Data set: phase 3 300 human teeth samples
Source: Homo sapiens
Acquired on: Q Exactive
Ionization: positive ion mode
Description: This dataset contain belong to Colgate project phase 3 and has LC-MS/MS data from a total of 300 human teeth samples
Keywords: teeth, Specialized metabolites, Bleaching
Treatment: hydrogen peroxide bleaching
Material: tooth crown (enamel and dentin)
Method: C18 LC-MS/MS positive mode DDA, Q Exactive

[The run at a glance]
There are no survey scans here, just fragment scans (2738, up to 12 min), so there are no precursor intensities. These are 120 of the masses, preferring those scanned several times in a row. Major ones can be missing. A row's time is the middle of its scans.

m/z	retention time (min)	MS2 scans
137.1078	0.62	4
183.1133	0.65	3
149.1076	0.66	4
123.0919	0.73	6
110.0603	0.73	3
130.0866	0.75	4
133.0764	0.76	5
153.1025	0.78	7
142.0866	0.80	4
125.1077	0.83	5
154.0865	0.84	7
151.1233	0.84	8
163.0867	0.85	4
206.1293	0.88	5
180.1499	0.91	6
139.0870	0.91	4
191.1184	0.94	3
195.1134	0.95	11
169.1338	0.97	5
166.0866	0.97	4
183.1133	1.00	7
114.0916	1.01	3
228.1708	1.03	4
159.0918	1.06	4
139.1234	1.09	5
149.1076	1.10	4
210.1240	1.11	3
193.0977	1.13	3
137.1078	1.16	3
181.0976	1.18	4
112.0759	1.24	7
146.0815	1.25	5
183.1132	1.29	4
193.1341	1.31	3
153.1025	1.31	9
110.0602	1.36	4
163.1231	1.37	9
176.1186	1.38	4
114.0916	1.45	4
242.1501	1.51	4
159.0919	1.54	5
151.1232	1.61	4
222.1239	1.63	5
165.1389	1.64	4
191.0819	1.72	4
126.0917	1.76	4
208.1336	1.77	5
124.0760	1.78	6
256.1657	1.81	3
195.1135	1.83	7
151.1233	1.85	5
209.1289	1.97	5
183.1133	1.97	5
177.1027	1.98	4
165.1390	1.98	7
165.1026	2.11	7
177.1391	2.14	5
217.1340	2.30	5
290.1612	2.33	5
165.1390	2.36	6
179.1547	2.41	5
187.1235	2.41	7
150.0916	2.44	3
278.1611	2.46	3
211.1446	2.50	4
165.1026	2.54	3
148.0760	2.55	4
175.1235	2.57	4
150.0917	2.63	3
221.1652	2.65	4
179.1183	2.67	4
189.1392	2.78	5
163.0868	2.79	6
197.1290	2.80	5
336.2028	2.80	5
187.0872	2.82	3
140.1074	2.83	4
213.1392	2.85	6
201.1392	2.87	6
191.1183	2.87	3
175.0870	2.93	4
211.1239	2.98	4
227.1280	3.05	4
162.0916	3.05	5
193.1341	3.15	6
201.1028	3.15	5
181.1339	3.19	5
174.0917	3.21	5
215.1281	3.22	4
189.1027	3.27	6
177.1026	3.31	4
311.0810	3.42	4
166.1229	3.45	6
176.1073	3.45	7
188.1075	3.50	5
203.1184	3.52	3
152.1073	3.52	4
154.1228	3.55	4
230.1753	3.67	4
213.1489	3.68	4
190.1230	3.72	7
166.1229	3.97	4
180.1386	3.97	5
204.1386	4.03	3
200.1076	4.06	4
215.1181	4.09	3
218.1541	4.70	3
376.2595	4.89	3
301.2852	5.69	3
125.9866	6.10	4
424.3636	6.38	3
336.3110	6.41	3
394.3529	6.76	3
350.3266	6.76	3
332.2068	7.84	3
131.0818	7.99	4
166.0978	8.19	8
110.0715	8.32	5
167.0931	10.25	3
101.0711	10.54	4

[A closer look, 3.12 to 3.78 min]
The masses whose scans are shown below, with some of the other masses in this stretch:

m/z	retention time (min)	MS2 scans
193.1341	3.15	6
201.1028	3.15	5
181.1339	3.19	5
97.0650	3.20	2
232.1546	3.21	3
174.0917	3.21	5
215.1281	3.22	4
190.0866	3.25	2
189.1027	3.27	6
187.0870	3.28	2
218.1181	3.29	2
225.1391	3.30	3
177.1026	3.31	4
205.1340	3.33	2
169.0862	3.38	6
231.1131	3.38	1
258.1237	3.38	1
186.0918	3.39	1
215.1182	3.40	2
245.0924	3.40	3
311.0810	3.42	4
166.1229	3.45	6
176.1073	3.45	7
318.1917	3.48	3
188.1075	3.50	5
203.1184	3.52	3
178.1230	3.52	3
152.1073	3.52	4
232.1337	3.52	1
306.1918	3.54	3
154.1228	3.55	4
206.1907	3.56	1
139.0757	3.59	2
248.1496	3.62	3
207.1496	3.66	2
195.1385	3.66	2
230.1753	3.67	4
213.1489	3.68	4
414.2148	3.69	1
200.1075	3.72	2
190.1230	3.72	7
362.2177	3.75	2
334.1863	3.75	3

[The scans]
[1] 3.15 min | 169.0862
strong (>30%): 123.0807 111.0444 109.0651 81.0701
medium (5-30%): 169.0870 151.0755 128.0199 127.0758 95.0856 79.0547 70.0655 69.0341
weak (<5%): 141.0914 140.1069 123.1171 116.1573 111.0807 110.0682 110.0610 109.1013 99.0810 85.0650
Composition C9H13O3+; not identified further. Confidence 1.00.
Assigned peaks:
  169.0870 C9H13O3+ (precursor)
  151.0755 C9H11O2+ loss of H2O
  127.0758 C7H11O2+ loss of C2H2O
  123.0807 C8H11O+ loss of CH2O2
  111.0807 C7H11O+ loss of C2H2O2
  111.0444 C6H7O2+ loss of C3H6O
  109.0651 C7H9O+ loss of C2H4O2
  99.0810 C6H11O+ loss of C3H2O2
  95.0856 C7H11+ loss of C2H2O3
  81.0701 C6H9+ loss of C3H4O3
  79.0547 C6H7+ loss of C3H6O3
  69.0341 C4H5O+

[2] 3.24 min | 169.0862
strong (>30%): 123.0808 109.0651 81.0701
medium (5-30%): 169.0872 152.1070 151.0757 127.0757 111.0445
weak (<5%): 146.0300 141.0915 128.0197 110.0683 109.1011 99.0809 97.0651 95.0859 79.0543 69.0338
Composition C9H13O3+; not identified further. Confidence 1.00.
Assigned peaks:
  169.0872 C9H13O3+ (precursor)
  151.0757 C9H11O2+ loss of H2O
  127.0757 C7H11O2+ loss of C2H2O
  123.0808 C8H11O+ loss of CH2O2
  111.0445 C6H7O2+ loss of C3H6O
  109.0651 C7H9O+ loss of C2H4O2
  95.0859 C7H11+ loss of C2H2O3
  81.0701 C6H9+ loss of C3H4O3
  79.0543 C6H7+ loss of C3H6O3

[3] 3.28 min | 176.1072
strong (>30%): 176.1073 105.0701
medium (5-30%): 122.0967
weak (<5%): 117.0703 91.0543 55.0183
Composition C11H14NO+; not identified further. Confidence 1.00.
Assigned peaks:
  176.1073 C11H14NO+ (precursor)
  122.0967 C8H12N+ loss of C3H2O
  105.0701 C8H9+ loss of C3H5NO
  91.0543 C7H7+ loss of C4H7NO
  55.0183 C3H3O+

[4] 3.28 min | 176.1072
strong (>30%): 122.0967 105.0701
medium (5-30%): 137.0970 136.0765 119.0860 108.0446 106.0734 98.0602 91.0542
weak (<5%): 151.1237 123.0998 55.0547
Composition C11H14NO+; not identified further. Confidence 1.00.
Assigned peaks:
  137.0970 C9H13O+ loss of C2HN
  136.0765 C8H10NO+ loss of C3H4
  122.0967 C8H12N+ loss of C3H2O
  119.0860 C9H11+ loss of C2H3NO
  108.0446 C6H6NO+ loss of C5H8
  105.0701 C8H9+ loss of C3H5NO
  98.0602 C5H8NO+ loss of C6H6
  91.0542 C7H7+ loss of C4H7NO

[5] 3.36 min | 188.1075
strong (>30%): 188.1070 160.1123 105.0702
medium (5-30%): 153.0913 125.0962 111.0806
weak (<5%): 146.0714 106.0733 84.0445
Composition C12H14NO+; not identified further. Confidence 0.97.
Assigned peaks:
  188.1070 C12H14NO+ (precursor)
  160.1123 C11H14N+ loss of CO
  111.0806 C7H11O+ loss of C5H3N
  105.0702 C8H9+ loss of C4H5NO
  84.0445 C4H6NO+

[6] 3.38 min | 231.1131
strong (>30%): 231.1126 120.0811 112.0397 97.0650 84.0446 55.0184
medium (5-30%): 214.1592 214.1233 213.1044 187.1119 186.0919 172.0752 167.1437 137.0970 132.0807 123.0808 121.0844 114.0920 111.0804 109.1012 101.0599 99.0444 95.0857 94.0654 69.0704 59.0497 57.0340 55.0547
Composition C13H15N2O2+; not identified further. Confidence 0.99.
Assigned peaks:
  231.1126 C13H15N2O2+ (precursor)
  186.0919 C12H12NO+ loss of CH3NO
  172.0752 C11H10NO+ loss of C2H5NO
  137.0970 C9H13O+ loss of C4H2N2O
  132.0807 C9H10N+ loss of C4H5NO2
  123.0808 C8H11O+
  120.0811 C8H10N+
  112.0397 C5H6NO2+
  111.0804 C7H11O+
  101.0599 C5H9O2+
  99.0444 C5H7O2+
  97.0650 C6H9O+
  95.0857 C7H11+
  94.0654 C6H8N+
  84.0446 C4H6NO+
  69.0704 C5H9+
  59.0497 C3H7O+
  57.0340 C3H5O+
  55.0547 C4H7+
  55.0184 C3H3O+

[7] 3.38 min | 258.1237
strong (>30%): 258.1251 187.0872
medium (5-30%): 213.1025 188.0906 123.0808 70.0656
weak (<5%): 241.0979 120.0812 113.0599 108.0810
Likely formula C14H15N3O2 ([M+H]+, ion C14H16N3O2+). Confidence 0.75.
Assigned peaks:
  258.1251 C14H16N3O2+ (precursor)
  213.1025 C13H13N2O+ loss of CH3NO
  187.0872 C11H11N2O+ loss of C3H5NO
  123.0808 C8H11O+
  70.0656 C4H8N+

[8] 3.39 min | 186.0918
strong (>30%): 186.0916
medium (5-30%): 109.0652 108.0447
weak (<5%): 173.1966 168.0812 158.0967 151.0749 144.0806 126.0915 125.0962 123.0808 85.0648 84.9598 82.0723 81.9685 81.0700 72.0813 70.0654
Composition C12H12NO+; not identified further. Confidence 1.00.
Assigned peaks:
  186.0916 C12H12NO+ (precursor)
  168.0812 C12H10N+ loss of H2O
  158.0967 C11H12N+ loss of CO
  144.0806 C10H10N+ loss of C2H2O
  109.0652 C7H9O+ loss of C5H3N
  108.0447 C6H6NO+ loss of C6H6
  81.0700 C6H9+
  70.0654 C4H8N+

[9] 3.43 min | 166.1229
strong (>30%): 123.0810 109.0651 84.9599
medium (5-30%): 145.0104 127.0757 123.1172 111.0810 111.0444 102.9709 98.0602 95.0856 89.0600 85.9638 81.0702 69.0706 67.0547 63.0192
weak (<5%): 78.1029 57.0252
Composition C10H16NO+; not identified further. Confidence 0.99.
Assigned peaks:
  123.1172 C9H15+ loss of HNCO
  123.0810 C8H11O+ loss of C2H5N
  111.0810 C7H11O+ loss of C3H5N
  109.0651 C7H9O+ loss of C3H7N
  98.0602 C5H8NO+ loss of C5H8
  95.0856 C7H11+ loss of C3H5NO
  81.0702 C6H9+ loss of C4H7NO
  69.0706 C5H9+ loss of C5H7NO
  67.0547 C5H7+ loss of C5H9NO

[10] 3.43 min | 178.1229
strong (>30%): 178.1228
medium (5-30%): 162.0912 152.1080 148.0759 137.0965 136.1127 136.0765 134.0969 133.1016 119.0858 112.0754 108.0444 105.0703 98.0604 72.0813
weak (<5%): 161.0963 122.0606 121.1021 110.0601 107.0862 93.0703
Composition C11H16NO+; not identified further. Confidence 1.00.
Assigned peaks:
  178.1228 C11H16NO+ (precursor)
  162.0912 C10H12NO+ loss of CH4
  161.0963 C11H13O+ loss of NH3
  152.1080 C9H14NO+ loss of C2H2
  148.0759 C9H10NO+ loss of C2H6
  137.0965 C9H13O+ loss of C2H3N
  136.1127 C9H14N+ loss of C2H2O
  136.0765 C8H10NO+ loss of C3H6
  134.0969 C9H12N+ loss of C2H4O
  133.1016 C10H13+ loss of CH3NO
  122.0606 C7H8NO+ loss of C4H8
  121.1021 C9H13+ loss of C2H3NO
  119.0858 C9H11+ loss of C2H5NO
  112.0754 C6H10NO+ loss of C5H6
  110.0601 C6H8NO+ loss of C5H8
  108.0444 C6H6NO+ loss of C5H10
  107.0862 C8H11+ loss of C3H5NO
  105.0703 C8H9+ loss of C3H7NO
  98.0604 C5H8NO+ loss of C6H8
  93.0703 C7H9+ loss of C4H7NO
  72.0813 C4H10N+

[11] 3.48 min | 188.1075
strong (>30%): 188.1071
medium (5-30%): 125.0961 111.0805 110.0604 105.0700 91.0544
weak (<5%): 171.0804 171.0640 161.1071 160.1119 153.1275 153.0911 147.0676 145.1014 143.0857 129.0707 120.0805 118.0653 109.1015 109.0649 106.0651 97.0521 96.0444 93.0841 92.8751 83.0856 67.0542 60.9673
Composition C12H14NO+; not identified further. Confidence 0.98.
Assigned peaks:
  188.1071 C12H14NO+ (precursor)
  171.0804 C12H11O+ loss of NH3
  160.1119 C11H14N+ loss of CO
  145.1014 C11H13+ loss of HNCO
  143.0857 C11H11+ loss of CH3NO
  129.0707 C10H9+ loss of C2H5NO
  120.0805 C8H10N+ loss of C4H4O
  118.0653 C8H8N+ loss of C4H6O
  111.0805 C7H11O+ loss of C5H3N
  110.0604 C6H8NO+ loss of C6H6
  109.0649 C7H9O+ loss of C5H5N
  106.0651 C7H8N+ loss of C5H6O
  105.0700 C8H9+ loss of C4H5NO
  96.0444 C5H6NO+ loss of C7H8
  91.0544 C7H7+ loss of C5H7NO
  83.0856 C6H11+
  67.0542 C5H7+

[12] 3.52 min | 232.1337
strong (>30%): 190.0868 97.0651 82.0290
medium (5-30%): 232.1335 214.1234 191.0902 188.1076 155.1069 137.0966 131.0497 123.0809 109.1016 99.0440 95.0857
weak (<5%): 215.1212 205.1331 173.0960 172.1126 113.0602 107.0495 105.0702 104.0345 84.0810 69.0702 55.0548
Composition C14H18NO2+; not identified further. Confidence 0.91.
Assigned peaks:
  232.1335 C14H18NO2+ (precursor)
  214.1234 C14H16NO+ loss of H2O
  190.0868 C11H12NO2+ loss of C3H6
  188.1076 C12H14NO+ loss of C2H4O
  155.1069 C9H15O2+ loss of C5H3N
  137.0966 C9H13O+ loss of C5H5NO
  131.0497 C9H7O+
  123.0809 C8H11O+
  113.0602 C6H9O2+
  109.1016 C8H13+
  107.0495 C7H7O+
  99.0440 C5H7O2+
  97.0651 C6H9O+
  95.0857 C7H11+
  82.0290 C4H4NO+

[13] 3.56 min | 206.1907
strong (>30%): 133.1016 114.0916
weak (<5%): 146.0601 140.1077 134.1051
Composition C14H24N+; not identified further. Confidence 1.00.
Assigned peaks:
  133.1016 C10H13+ loss of C4H11N

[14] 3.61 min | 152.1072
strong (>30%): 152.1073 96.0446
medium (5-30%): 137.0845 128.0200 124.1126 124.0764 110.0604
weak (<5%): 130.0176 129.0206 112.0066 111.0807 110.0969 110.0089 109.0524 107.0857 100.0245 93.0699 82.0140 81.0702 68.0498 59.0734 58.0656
Composition C9H14NO+; not identified further. Confidence 0.99.
Assigned peaks:
  152.1073 C9H14NO+ (precursor)
  124.1126 C8H14N+ loss of CO
  124.0764 C7H10NO+ loss of C2H4
  111.0807 C7H11O+ loss of C2H3N
  110.0969 C7H12N+ loss of C2H2O
  110.0604 C6H8NO+ loss of C3H6
  96.0446 C5H6NO+ loss of C4H8
  93.0699 C7H9+ loss of C2H5NO
  68.0498 C4H6N+ loss of C5H8O
  58.0656 C3H8N+ loss of C6H6O

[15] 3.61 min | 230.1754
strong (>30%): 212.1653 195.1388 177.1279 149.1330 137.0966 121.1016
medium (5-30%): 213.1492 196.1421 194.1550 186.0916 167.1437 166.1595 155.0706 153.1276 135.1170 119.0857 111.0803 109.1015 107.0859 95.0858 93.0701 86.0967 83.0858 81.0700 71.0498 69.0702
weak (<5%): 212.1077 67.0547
Composition C12H24NO3+; not identified further. Confidence 1.00. Likely class: Lactones.
Assigned peaks:
  213.1492 C12H21O3+ loss of NH3
  212.1653 C12H22NO2+ loss of H2O
  195.1388 C12H19O2+ loss of H2O + NH3
  194.1550 C12H20NO+ loss of 2 H2O
  177.1279 C12H17O+ loss of 2 H2O + NH3
  167.1437 C11H19O+ loss of CH5NO2
  166.1595 C11H20N+ loss of CH2O2 + H2O
  153.1276 C10H17O+ loss of C2H7NO2
  149.1330 C11H17+
  137.0966 C9H13O+
  135.1170 C10H15+
  121.1016 C9H13+
  119.0857 C9H11+
  111.0803 C7H11O+
  109.1015 C8H13+
  107.0859 C8H11+
  95.0858 C7H11+
  93.0701 C7H9+
  83.0858 C6H11+
  81.0700 C6H9+
  71.0498 C4H7O+
  69.0702 C5H9+
  67.0547 C5H7+

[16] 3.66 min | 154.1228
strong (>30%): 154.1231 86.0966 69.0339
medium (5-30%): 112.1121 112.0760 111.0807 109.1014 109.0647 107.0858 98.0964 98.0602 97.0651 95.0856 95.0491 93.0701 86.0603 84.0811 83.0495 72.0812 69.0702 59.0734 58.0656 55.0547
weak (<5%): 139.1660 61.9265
Composition C9H16NO+; not identified further. Confidence 1.00.
Assigned peaks:
  154.1231 C9H16NO+ (precursor)
  112.1121 C7H14N+ loss of C2H2O
  112.0760 C6H10NO+ loss of C3H6
  111.0807 C7H11O+ loss of C2H5N
  109.1014 C8H13+ loss of CH3NO
  109.0647 C7H9O+ loss of C2H7N
  107.0858 C8H11+ loss of CH5NO
  98.0964 C6H12N+ loss of C3H4O
  98.0602 C5H8NO+ loss of C4H8
  97.0651 C6H9O+ loss of C3H7N
  95.0856 C7H11+ loss of C2H5NO
  95.0491 C6H7O+ loss of C3H9N
  93.0701 C7H9+ loss of C2H7NO
  86.0966 C5H12N+ loss of C4H4O
  86.0603 C4H8NO+ loss of C5H8
  84.0811 C5H10N+ loss of C4H6O
  83.0495 C5H7O+ loss of C4H9N
  72.0812 C4H10N+ loss of C5H6O
  69.0702 C5H9+ loss of C4H7NO
  69.0339 C4H5O+ loss of C5H11N
  58.0656 C3H8N+ loss of C6H8O
  55.0547 C4H7+ loss of C5H9NO

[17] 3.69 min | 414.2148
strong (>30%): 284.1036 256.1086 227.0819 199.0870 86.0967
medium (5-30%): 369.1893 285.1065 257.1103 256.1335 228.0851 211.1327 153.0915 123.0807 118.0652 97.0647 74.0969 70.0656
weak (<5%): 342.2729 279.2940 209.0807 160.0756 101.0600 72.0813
Composition C21H28N5O4+; not identified further. Confidence 0.99. Likely class: Carboxylic acids and derivatives.
Assigned peaks:
  284.1036 C15H14N3O3+
  256.1335 C16H18NO2+
  256.1086 C14H14N3O2+
  227.0819 C13H11N2O2+
  211.1327 C12H19O3+
  209.0807 C11H13O4+
  199.0870 C12H11N2O+
  153.0915 C9H13O2+
  123.0807 C8H11O+
  118.0652 C8H8N+
  101.0600 C5H9O2+
  97.0647 C6H9O+
  86.0967 C5H12N+
  74.0969 C4H12N+
  72.0813 C4H10N+
  70.0656 C4H8N+

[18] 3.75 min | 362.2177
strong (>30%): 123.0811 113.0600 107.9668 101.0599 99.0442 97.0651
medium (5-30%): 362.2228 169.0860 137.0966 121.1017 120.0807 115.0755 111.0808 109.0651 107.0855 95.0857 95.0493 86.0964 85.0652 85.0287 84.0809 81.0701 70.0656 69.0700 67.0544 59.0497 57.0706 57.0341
Composition C17H32NO7+; not identified further. Confidence 0.98.
Assigned peaks:
  169.0860 C9H13O3+
  137.0966 C9H13O+
  123.0811 C8H11O+
  121.1017 C9H13+
  115.0755 C6H11O2+
  113.0600 C6H9O2+
  111.0808 C7H11O+
  109.0651 C7H9O+
  107.0855 C8H11+
  101.0599 C5H9O2+
  99.0442 C5H7O2+
  97.0651 C6H9O+
  95.0857 C7H11+
  95.0493 C6H7O+
  85.0652 C5H9O+
  85.0287 C4H5O2+
  81.0701 C6H9+
  69.0700 C5H9+
  67.0544 C5H7+
  59.0497 C3H7O+
  57.0706 C4H9+
  57.0341 C3H5O+

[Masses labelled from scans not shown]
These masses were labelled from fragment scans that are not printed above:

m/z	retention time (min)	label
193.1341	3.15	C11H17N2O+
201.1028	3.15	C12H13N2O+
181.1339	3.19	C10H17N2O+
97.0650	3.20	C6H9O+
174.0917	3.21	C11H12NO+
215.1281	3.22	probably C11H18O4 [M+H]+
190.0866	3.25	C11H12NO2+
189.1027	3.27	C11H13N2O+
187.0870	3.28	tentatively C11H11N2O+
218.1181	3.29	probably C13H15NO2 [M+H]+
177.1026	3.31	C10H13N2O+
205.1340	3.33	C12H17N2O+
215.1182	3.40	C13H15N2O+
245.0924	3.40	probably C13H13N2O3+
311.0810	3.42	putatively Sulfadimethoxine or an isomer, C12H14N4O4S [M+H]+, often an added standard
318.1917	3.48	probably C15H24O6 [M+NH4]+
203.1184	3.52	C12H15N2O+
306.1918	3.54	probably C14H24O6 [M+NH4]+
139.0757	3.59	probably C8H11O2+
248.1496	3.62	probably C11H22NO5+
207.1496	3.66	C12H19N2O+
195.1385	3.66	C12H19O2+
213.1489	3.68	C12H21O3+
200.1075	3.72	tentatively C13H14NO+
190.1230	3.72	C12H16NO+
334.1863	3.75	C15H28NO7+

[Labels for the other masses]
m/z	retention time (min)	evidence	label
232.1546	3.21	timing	probably [M+NH4]+ of the molecule that gives 215.1281 (C11H18O4)
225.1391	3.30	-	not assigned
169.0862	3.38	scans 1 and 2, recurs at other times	C9H13O3+ (perhaps background, or a peak's tail)
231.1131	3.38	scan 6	C13H15N2O2+
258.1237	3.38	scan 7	probably C14H15N3O2 [M+H]+
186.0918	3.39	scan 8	C12H12NO+
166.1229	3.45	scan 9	C10H16NO+
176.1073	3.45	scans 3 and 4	C11H14NO+
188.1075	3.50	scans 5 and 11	C12H14NO+
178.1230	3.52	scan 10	C11H16NO+
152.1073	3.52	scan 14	C9H14NO+
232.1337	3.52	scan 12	C14H18NO2+
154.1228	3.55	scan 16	C9H16NO+
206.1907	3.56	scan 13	C14H24N+
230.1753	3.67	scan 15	C12H24NO3+
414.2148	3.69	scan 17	C21H28N5O4+
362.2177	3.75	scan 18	C17H32NO7+

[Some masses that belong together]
- At 3.22 min, 2 masses probably come from one molecule, C11H18O4: 215.1281 [M+H]+ and 232.1546 [M+NH4]+.